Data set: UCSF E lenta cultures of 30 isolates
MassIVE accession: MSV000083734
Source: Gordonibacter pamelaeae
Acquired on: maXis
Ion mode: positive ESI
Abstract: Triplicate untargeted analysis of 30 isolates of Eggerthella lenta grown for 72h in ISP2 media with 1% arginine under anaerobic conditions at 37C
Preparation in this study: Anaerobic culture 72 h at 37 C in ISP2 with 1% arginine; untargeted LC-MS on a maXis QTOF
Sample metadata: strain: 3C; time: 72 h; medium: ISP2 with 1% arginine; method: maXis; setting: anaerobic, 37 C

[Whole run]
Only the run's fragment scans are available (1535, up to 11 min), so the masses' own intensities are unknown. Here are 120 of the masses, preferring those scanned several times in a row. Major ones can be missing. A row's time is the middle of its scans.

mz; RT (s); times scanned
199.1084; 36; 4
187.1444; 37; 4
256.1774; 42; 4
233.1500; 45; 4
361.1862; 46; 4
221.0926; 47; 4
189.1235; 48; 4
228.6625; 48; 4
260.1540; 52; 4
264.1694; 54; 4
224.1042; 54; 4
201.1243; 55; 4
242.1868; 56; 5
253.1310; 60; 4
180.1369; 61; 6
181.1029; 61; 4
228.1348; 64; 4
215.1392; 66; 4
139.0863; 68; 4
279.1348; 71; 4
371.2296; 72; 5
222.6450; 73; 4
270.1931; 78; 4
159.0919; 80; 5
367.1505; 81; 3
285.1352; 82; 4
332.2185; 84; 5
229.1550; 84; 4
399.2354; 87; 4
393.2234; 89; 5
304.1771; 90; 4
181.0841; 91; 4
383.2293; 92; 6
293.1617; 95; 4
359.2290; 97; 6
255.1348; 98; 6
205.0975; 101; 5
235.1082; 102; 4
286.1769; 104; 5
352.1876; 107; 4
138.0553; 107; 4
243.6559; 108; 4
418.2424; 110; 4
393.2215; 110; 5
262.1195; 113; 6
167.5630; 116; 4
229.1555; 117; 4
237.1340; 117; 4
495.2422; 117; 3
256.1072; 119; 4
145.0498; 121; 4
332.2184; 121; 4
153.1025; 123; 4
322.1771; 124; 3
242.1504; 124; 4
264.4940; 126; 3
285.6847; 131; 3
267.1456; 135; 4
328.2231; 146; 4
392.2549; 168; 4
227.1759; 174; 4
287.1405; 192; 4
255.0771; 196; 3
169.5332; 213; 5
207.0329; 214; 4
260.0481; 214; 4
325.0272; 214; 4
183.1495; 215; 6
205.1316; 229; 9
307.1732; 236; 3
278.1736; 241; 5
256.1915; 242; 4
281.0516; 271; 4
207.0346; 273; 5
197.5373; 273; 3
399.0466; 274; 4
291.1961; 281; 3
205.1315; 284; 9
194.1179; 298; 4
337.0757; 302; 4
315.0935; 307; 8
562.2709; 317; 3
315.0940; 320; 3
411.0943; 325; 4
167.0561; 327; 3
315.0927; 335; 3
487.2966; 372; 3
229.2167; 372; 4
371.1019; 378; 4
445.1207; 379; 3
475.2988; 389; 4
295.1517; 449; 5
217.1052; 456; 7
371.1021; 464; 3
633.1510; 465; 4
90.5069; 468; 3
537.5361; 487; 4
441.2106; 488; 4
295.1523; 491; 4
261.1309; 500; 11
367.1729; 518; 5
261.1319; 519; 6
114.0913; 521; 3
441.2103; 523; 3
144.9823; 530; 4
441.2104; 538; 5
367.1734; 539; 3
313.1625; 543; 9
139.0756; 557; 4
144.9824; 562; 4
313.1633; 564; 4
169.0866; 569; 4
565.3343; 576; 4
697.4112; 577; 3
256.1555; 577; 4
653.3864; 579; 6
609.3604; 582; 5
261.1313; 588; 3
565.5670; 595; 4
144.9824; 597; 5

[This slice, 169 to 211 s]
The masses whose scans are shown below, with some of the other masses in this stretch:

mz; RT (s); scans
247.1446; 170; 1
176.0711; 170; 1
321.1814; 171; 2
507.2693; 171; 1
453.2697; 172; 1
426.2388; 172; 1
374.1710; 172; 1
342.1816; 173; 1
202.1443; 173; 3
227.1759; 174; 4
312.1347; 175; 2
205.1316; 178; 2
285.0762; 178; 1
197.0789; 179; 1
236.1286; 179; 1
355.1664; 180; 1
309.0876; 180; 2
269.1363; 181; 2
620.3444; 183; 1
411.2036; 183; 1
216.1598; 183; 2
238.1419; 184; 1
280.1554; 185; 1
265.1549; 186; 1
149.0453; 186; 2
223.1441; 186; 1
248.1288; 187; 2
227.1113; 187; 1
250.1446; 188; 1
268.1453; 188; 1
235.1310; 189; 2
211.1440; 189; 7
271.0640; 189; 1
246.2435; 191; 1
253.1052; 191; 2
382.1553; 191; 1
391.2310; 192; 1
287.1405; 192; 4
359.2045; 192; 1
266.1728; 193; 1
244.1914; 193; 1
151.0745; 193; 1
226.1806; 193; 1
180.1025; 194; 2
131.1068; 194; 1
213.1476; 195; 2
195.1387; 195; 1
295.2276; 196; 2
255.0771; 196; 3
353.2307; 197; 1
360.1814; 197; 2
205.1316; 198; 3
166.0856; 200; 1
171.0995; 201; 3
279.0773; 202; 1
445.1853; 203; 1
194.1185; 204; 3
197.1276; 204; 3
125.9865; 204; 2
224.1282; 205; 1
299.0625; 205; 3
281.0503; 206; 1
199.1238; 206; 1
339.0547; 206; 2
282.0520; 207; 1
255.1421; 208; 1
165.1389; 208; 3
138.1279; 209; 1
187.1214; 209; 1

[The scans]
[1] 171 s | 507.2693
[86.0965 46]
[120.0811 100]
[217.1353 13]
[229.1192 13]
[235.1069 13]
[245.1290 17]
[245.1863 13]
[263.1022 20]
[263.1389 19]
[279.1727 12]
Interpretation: Fragments with one fitting formula: 120.0811 C8H10N+, 86.0965 C5H12N+. Commonly read as 120.0811 (phenylalanine immonium), 86.0965 (leucine or isoleucine immonium), though other structures fit.

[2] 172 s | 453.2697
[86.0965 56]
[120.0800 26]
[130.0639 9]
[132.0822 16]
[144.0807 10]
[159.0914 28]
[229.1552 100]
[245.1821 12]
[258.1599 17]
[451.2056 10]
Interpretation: Likely formula C22H36N4O6 ([M+H]+, ion C22H37N4O6+). (p = 0.77).
Fragment ions: 86.0965 C5H12N+; 120.0800 C8H10N+; 144.0807 C10H10N+; 159.0914 C10H11N2+; 229.1552 C11H21N2O3+; 258.1599 C15H20N3O+

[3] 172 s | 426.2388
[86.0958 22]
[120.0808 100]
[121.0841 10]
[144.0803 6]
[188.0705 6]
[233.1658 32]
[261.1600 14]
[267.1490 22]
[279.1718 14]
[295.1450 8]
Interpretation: Likely formula C24H31N3O4 ([M+H]+, ion C24H32N3O4+). (p = 0.96). Class: Polypeptides.
Fragment ions: 86.0958 C5H12N+; 120.0808 C8H10N+; 144.0803 C10H10N+; 188.0705 C11H10NO2+; 233.1658 C14H21N2O+; 261.1600 C15H21N2O2+; 267.1490 C17H19N2O+; 279.1718 C15H23N2O3+; 295.1450 C18H19N2O2+
Structure candidates for C24H31N3O4 [M+H]+, most likely first: Phe-Leu-Phe, CC(C)CC(NC(=O)C(N)Cc1ccccc1)C(=O)NC(Cc1ccccc1)C(=O)O (0.25); Leu-Phe-Phe, CC(C)CC(N)C(=O)NC(Cc1ccccc1)C(=O)NC(Cc1ccccc1)C(=O)O (0.14); Phe-Phe-Leu, CC(C)CC(NC(=O)C(Cc1ccccc1)NC(=O)C(N)Cc1ccccc1)C(=O)O (0.04); Phe-Ile-Phe, CCC(C)C(NC(=O)C(N)Cc1ccccc1)C(=O)NC(Cc1ccccc1)C(=O)O (0.03); not listed (0.54)

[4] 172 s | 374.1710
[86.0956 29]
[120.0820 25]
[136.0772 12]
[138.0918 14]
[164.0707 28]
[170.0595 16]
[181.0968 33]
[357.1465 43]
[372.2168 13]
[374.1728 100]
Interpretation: Likely formula C19H23N3O5 ([M+H]+, ion C19H24N3O5+). (p = 0.79).
Fragment ions: 86.0956 C5H12N+; 120.0820 C8H10N+; 138.0918 C8H12NO+; 164.0707 C9H10NO2+; 170.0595 C11H8NO+; 181.0968 C9H13N2O2+; 357.1465 C19H21N2O5+; 374.1728 C19H24N3O5+ precursor
Structure candidates for C19H23N3O5 [M+H]+, most likely first: CCOC(=O)c1ccc(N2C(=O)CC(N3CCC(C(N)=O)CC3)C2=O)cc1 (0.29); not listed (0.71)

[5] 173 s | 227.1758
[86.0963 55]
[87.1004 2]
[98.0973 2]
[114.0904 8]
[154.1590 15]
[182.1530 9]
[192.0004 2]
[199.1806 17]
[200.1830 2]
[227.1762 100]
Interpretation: Likely formula C12H22N2O2 ([M+H]+, ion C12H23N2O2+). (p = 0.84). Class: Carboxylic acids and derivatives. A better scan would help confirm this.
Fragment ions: 86.0963 C5H12N+; 154.1590 C10H20N+; 199.1806 C11H23N2O+; 227.1762 C12H23N2O2+ precursor
Structure candidates, most likely first: Cyclo(L-leucyl-leucyl), CC(C)CC1NC(=O)C(CC(C)C)NC1=O as [M+H]+ (0.18); Cyclo-(Leu-Ile), CCC(C)C1N=C(O)C(CC(C)C)N=C1O as [M+H]+ (0.16); Leucylleucine, CC(C)CC(N)C(=O)NC(CC(C)C)C(=O)O as [M+H-H2O]+ (0.06); not listed (0.60)

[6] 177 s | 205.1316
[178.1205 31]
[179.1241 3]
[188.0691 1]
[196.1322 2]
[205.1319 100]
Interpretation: Ion formula C10H18N2NaO+; adduct and structure open. (p = 0.94).
Fragment ions: 178.1205 C9H17NNaO+; 205.1319 C10H18N2NaO+ precursor

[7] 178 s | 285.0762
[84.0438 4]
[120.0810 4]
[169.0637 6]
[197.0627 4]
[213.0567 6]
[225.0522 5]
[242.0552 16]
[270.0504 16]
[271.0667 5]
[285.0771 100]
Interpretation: Fragments with one fitting formula: 120.0810 C8H10N+, 84.0438 C4H6NO+. Commonly read as 120.0810 (phenylalanine immonium), 84.0438 (glutamate or glutamine fragment), though other structures fit.

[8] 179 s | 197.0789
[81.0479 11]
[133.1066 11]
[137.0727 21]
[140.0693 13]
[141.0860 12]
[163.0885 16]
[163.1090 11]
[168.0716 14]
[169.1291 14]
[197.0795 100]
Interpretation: No confident match or formula.

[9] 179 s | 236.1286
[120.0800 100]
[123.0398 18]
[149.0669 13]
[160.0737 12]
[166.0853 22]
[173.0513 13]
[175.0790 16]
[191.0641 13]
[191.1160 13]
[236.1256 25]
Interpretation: Best ion formula, uncertain: C13H18NO3+.

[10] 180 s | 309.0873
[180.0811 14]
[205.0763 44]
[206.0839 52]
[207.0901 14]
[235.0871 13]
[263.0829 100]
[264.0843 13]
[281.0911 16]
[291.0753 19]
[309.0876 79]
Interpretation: [M+H]+ of C17H12N2O4; best candidate, uncertain: Flazin, O=C(O)c1cc2c([nH]c3ccccc32)c(-c2ccc(CO)o2)n1. (p = 0.52).
Fragment ions: 180.0811 C13H10N+; 205.0763 C14H9N2+; 206.0839 C14H10N2+•; 235.0871 C15H11N2O+; 263.0829 C16H11N2O2+; 281.0911 C16H13N2O3+; 291.0753 C17H11N2O3+; 309.0876 C17H13N2O4+ precursor
Structure candidates for C17H12N2O4 [M+H]+, most likely first: Flazin, O=C(O)c1cc2c([nH]c3ccccc32)c(-c2ccc(CO)o2)n1 (0.52); O=C1c2ncccc2-c2[nH]c(=O)c3cc(CO)c(CO)cc3c21 (0.03); not listed (0.45)

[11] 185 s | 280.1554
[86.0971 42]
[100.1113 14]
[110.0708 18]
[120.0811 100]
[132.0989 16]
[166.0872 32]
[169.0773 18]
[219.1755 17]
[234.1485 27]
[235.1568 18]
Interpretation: Ion formula C15H22NO4+; adduct and structure open. (p = 0.98).
Fragment ions: 86.0971 C5H12N+; 100.1113 C6H14N+; 120.0811 C8H10N+; 166.0872 C9H12NO2+; 234.1485 C14H20NO2+; 235.1568 C14H21NO2+•

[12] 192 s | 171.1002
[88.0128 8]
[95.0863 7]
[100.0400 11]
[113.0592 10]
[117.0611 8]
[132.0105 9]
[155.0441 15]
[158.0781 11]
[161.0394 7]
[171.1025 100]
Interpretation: Fragments with one fitting formula: 100.0400 C4H6NO2+.

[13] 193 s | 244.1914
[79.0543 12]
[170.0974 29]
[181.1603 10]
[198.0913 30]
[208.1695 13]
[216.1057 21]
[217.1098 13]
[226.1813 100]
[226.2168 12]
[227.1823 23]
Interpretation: Ion formula C13H26NO3+; adduct and structure open. Much of the strong signal is not assigned to this ion.

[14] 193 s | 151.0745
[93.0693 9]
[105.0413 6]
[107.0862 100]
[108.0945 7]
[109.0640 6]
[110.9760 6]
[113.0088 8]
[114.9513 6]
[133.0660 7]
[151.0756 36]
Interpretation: Fragments with one fitting formula: 107.0862 C8H11+, 93.0693 C7H9+.

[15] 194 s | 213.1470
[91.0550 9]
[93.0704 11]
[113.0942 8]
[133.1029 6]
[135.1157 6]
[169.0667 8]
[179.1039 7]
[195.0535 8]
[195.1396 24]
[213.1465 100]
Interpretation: Fragments with one fitting formula: 93.0704 C7H9+.

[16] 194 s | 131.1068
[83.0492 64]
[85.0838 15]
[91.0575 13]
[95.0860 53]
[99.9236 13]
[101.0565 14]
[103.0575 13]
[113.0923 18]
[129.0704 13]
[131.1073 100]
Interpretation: Likely formula C7H14O2 ([M+H]+, ion C7H15O2+). (p = 0.82).
Fragment ions: 83.0492 C5H7O+; 95.0860 C7H11+; 131.1073 C7H15O2+ precursor
Structure candidates for C7H14O2 [M+H]+, most likely first: 1,2-dimethylcyclopentane-1,3-diol, CC1C(O)CCC1(C)O (0.14); 3,5-dimethyloxan-3-ol, CC1COCC(C)(O)C1 (0.04); (5,5-dimethyloxolan-2-yl)methanol, CC1(C)CCC(CO)O1 (0.04); not listed (0.78)

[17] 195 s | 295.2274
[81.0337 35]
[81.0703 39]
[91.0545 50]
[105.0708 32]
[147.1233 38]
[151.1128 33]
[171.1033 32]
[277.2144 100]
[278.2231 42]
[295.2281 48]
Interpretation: Ion formula C18H31O3+; adduct and structure open.

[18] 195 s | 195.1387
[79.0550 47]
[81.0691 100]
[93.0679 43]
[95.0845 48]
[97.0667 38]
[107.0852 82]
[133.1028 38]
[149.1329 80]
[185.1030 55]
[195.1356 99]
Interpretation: Neutral losses: CH2O2 to 149.1329. Fragments with one fitting formula: 149.1329 C11H17+, 107.0852 C8H11+, 79.0550 C6H7+.

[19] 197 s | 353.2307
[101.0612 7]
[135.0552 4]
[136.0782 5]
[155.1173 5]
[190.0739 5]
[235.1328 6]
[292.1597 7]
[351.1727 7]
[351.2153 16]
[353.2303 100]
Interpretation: No annotation.

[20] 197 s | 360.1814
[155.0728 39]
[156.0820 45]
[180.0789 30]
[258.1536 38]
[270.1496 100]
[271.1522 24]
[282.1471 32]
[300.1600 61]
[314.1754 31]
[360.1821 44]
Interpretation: Likely formula C20H25NO5 ([M+H]+, ion C20H26NO5+). (p = 0.83).
Fragment ions: 155.0728 C11H9N+•; 156.0820 C11H10N+; 180.0789 C10H12O3+•; 270.1496 C17H20NO2+; 282.1471 C15H22O5+•; 300.1600 C18H22NO3+; 314.1754 C19H24NO3+; 360.1821 C20H26NO5+ precursor

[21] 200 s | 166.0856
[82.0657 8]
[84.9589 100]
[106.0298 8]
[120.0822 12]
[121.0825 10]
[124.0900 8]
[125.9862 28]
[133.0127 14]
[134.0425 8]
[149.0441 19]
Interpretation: Best ion formula, uncertain: C9H12NO2+. A better scan would help confirm this. Much of the strong signal is not assigned to this ion.

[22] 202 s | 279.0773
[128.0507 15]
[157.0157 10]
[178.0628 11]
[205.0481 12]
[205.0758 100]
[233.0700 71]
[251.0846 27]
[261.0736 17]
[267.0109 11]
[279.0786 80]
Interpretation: Best ion formula, uncertain: C16H11N2O3+. (p = 0.60).
Fragment ions: 128.0507 C9H6N+; 205.0758 C14H9N2+; 233.0700 C15H9N2O+; 279.0786 C16H11N2O3+ precursor

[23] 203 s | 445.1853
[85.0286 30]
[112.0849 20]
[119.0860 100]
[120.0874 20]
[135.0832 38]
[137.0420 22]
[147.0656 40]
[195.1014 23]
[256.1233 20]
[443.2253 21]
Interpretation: Fragments with one fitting formula: 119.0860 C9H11+, 85.0286 C4H5O2+.

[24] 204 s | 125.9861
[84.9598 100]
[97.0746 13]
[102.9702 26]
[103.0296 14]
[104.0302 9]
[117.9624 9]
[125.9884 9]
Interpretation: Probably not a sample metabolite as such: calcium adduct ion, CaC3H4NO2+. (p = 0.65)

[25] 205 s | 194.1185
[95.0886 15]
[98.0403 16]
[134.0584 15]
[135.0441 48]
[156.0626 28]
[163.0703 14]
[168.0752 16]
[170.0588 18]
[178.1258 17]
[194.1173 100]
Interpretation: Best ion formula, uncertain: C11H16NO2+. Much of the strong signal is not assigned to this ion.

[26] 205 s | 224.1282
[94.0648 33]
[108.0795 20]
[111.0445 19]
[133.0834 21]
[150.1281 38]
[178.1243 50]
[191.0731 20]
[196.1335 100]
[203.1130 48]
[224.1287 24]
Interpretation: Ion formula C12H18NO3+; adduct and structure open.

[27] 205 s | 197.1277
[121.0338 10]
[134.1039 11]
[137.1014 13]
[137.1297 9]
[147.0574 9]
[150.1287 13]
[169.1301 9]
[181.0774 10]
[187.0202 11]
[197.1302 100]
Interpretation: Best ion formula, uncertain: C10H17N2O2+. A better scan would help confirm this.

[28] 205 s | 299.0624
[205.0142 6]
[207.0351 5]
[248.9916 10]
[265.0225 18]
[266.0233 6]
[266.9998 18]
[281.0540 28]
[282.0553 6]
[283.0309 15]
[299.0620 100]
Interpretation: Likely siloxane background ion. (p = 0.95)

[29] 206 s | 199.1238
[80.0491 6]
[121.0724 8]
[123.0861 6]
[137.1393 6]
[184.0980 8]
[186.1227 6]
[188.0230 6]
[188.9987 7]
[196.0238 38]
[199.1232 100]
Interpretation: Best ion formula, uncertain: C13H15N2+.

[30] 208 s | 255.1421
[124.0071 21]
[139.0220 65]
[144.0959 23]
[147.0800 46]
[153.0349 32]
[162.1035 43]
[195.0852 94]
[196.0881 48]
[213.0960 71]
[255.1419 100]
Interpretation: Neutral losses: C3H6 to 213.0960.

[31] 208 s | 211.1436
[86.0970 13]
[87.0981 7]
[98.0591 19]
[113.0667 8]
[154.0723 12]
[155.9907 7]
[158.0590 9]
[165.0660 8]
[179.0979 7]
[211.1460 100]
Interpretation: Ion formula C11H19N2O2+; adduct and structure open. A better scan would help confirm this.

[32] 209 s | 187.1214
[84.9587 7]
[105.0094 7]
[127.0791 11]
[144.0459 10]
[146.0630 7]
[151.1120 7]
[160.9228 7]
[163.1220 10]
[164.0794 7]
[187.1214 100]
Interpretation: Best ion formula, uncertain: C10H16N2Na+. Another ion of the same compound would help confirm this.

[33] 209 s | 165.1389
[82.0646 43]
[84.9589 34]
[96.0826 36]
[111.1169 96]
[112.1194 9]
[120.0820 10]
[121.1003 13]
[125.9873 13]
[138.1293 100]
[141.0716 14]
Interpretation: Ion formula C10H17N2+; adduct and structure open. A better scan would help confirm this. Much of the strong signal is not assigned to this ion.

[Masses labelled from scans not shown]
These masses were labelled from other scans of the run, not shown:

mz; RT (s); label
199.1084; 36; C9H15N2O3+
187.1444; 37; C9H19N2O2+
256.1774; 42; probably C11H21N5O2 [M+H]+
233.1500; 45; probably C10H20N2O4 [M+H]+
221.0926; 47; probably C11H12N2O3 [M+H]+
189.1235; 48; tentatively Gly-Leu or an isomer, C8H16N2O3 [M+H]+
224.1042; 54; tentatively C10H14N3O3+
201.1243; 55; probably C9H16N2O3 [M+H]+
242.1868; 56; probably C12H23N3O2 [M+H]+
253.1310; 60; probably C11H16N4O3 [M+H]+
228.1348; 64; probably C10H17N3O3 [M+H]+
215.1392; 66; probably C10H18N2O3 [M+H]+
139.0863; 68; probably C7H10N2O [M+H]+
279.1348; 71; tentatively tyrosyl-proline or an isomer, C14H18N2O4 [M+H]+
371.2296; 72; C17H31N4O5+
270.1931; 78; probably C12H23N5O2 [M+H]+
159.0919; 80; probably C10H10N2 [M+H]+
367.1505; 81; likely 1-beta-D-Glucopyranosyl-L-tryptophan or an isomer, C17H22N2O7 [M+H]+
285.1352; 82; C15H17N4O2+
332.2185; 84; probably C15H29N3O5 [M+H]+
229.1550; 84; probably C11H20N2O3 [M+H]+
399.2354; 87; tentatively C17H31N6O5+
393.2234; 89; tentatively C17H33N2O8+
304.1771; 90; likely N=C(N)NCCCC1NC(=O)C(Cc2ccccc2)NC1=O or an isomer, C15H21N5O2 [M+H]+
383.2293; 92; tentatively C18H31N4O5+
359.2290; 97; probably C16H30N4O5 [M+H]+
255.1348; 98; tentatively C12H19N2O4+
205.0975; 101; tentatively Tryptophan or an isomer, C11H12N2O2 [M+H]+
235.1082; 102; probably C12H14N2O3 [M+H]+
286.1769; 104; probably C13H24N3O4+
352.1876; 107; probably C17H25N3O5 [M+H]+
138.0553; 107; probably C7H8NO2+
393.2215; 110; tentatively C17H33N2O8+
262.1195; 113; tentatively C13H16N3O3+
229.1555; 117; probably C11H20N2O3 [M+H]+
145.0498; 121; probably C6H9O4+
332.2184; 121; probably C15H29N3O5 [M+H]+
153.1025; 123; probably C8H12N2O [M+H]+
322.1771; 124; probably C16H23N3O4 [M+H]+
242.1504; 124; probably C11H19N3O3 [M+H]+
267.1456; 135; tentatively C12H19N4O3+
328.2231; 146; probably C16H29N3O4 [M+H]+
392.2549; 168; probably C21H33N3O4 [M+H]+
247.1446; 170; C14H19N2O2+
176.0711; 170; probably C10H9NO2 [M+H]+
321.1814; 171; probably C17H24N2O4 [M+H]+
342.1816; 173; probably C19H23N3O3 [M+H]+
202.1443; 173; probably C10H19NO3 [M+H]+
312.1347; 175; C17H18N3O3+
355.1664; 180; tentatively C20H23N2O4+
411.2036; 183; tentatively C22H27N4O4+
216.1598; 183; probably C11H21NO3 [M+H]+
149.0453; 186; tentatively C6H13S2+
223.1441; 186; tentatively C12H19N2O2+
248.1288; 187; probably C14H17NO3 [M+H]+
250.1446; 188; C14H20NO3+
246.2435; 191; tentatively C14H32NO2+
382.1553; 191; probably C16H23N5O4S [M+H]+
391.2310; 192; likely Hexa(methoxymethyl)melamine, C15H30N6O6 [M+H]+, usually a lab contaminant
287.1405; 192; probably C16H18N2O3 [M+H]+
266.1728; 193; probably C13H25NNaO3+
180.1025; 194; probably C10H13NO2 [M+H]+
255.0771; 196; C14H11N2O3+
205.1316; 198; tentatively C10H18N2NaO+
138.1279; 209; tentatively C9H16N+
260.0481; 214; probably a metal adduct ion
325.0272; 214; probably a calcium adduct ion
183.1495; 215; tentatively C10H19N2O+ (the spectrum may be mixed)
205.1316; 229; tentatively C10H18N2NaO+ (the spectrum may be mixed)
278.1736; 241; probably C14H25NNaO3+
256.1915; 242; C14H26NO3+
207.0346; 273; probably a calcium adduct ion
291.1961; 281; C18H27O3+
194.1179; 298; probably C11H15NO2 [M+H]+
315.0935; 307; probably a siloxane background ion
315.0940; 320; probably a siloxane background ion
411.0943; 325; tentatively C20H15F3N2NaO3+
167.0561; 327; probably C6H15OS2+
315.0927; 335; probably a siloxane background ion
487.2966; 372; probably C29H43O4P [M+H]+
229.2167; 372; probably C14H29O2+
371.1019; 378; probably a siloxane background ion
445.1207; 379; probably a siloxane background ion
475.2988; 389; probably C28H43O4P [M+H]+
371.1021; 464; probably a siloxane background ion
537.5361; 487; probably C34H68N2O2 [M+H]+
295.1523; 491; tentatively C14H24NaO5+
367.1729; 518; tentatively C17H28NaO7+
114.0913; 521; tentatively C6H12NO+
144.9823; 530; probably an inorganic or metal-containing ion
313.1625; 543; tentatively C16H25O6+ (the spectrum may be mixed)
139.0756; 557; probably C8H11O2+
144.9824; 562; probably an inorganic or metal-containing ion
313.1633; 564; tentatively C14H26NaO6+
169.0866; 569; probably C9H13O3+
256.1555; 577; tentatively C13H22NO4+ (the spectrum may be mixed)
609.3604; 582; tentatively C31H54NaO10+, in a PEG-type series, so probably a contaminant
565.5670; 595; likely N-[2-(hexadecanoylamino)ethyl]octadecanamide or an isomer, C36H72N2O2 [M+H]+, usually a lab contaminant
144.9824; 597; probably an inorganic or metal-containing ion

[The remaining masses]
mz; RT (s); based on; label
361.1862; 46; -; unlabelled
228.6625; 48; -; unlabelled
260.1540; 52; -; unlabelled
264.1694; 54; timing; probably [M+Na]+ of the molecule that gives 242.1868 (C12H23N3O2)
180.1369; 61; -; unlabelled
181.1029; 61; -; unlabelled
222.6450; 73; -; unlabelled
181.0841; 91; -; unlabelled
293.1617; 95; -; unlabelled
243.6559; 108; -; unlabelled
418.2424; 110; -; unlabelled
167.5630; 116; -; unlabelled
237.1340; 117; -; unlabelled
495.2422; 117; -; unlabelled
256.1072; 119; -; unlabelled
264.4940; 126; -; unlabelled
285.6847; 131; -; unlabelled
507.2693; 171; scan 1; unlabelled
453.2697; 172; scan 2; probably C22H36N4O6 [M+H]+
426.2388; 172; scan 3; probably C24H31N3O4 [M+H]+
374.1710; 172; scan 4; probably C19H23N3O5 [M+H]+
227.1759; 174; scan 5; probably C12H22N2O2 [M+H]+
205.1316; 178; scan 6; C10H18N2NaO+
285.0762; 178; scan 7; unlabelled
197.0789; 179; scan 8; unlabelled
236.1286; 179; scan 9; tentatively C13H18NO3+
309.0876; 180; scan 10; tentatively Flazin, C17H12N2O4 [M+H]+
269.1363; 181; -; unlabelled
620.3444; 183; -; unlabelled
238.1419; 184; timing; probably [M+Na]+ of the molecule that gives 216.1598 (C11H21NO3)
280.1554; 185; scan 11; C15H22NO4+
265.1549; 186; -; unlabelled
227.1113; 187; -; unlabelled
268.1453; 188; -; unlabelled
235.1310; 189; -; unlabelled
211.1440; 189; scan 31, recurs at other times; probably C11H19N2O2+ (perhaps background, or a peak's tail)
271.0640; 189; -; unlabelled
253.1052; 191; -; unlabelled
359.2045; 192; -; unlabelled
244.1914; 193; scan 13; probably C13H26NO3+ (the spectrum may be mixed)
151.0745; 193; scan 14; unlabelled
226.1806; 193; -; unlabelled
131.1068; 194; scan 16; probably C7H14O2 [M+H]+
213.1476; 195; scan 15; unlabelled
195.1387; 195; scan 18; unlabelled
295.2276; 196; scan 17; probably C18H31O3+
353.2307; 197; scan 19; unlabelled
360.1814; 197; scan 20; probably C20H25NO5 [M+H]+
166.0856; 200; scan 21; tentatively C9H12NO2+ (the spectrum may be mixed)
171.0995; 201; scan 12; unlabelled
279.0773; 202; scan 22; tentatively C16H11N2O3+
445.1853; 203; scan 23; unlabelled
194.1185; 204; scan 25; tentatively C11H16NO2+ (the spectrum may be mixed)
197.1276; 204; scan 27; tentatively C10H17N2O2+
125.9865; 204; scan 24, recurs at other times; probably a calcium adduct ion (perhaps background, or a peak's tail)
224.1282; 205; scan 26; probably C12H18NO3+
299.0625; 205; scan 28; probably a siloxane background ion
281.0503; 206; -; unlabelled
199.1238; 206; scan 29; tentatively C13H15N2+
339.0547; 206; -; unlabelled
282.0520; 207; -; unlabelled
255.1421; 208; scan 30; unlabelled
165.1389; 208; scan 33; probably C10H17N2+ (the spectrum may be mixed)
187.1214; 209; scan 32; tentatively C10H16N2Na+
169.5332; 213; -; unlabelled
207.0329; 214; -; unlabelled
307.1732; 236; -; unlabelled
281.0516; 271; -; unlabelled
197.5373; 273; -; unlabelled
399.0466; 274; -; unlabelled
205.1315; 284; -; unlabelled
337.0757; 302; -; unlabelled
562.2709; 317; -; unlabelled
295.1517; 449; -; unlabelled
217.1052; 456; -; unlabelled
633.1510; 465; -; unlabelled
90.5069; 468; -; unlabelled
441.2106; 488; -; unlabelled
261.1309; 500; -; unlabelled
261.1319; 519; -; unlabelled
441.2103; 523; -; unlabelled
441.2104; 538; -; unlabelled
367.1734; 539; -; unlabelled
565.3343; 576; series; likely an ethoxylated polymer, one of a series 44.026 Da apart in neutral mass
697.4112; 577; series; likely an ethoxylated polymer, one of a series 44.026 Da apart in neutral mass
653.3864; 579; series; likely an ethoxylated polymer, one of a series 44.026 Da apart in neutral mass
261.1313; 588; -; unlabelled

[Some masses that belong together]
- At 56 s, 2 masses probably come from one molecule, C12H23N3O2: 242.1868 [M+H]+ and 264.1694 [M+Na]+.
- At 183 s, 2 masses probably come from one molecule, C11H21NO3: 216.1598 [M+H]+ and 238.1419 [M+Na]+.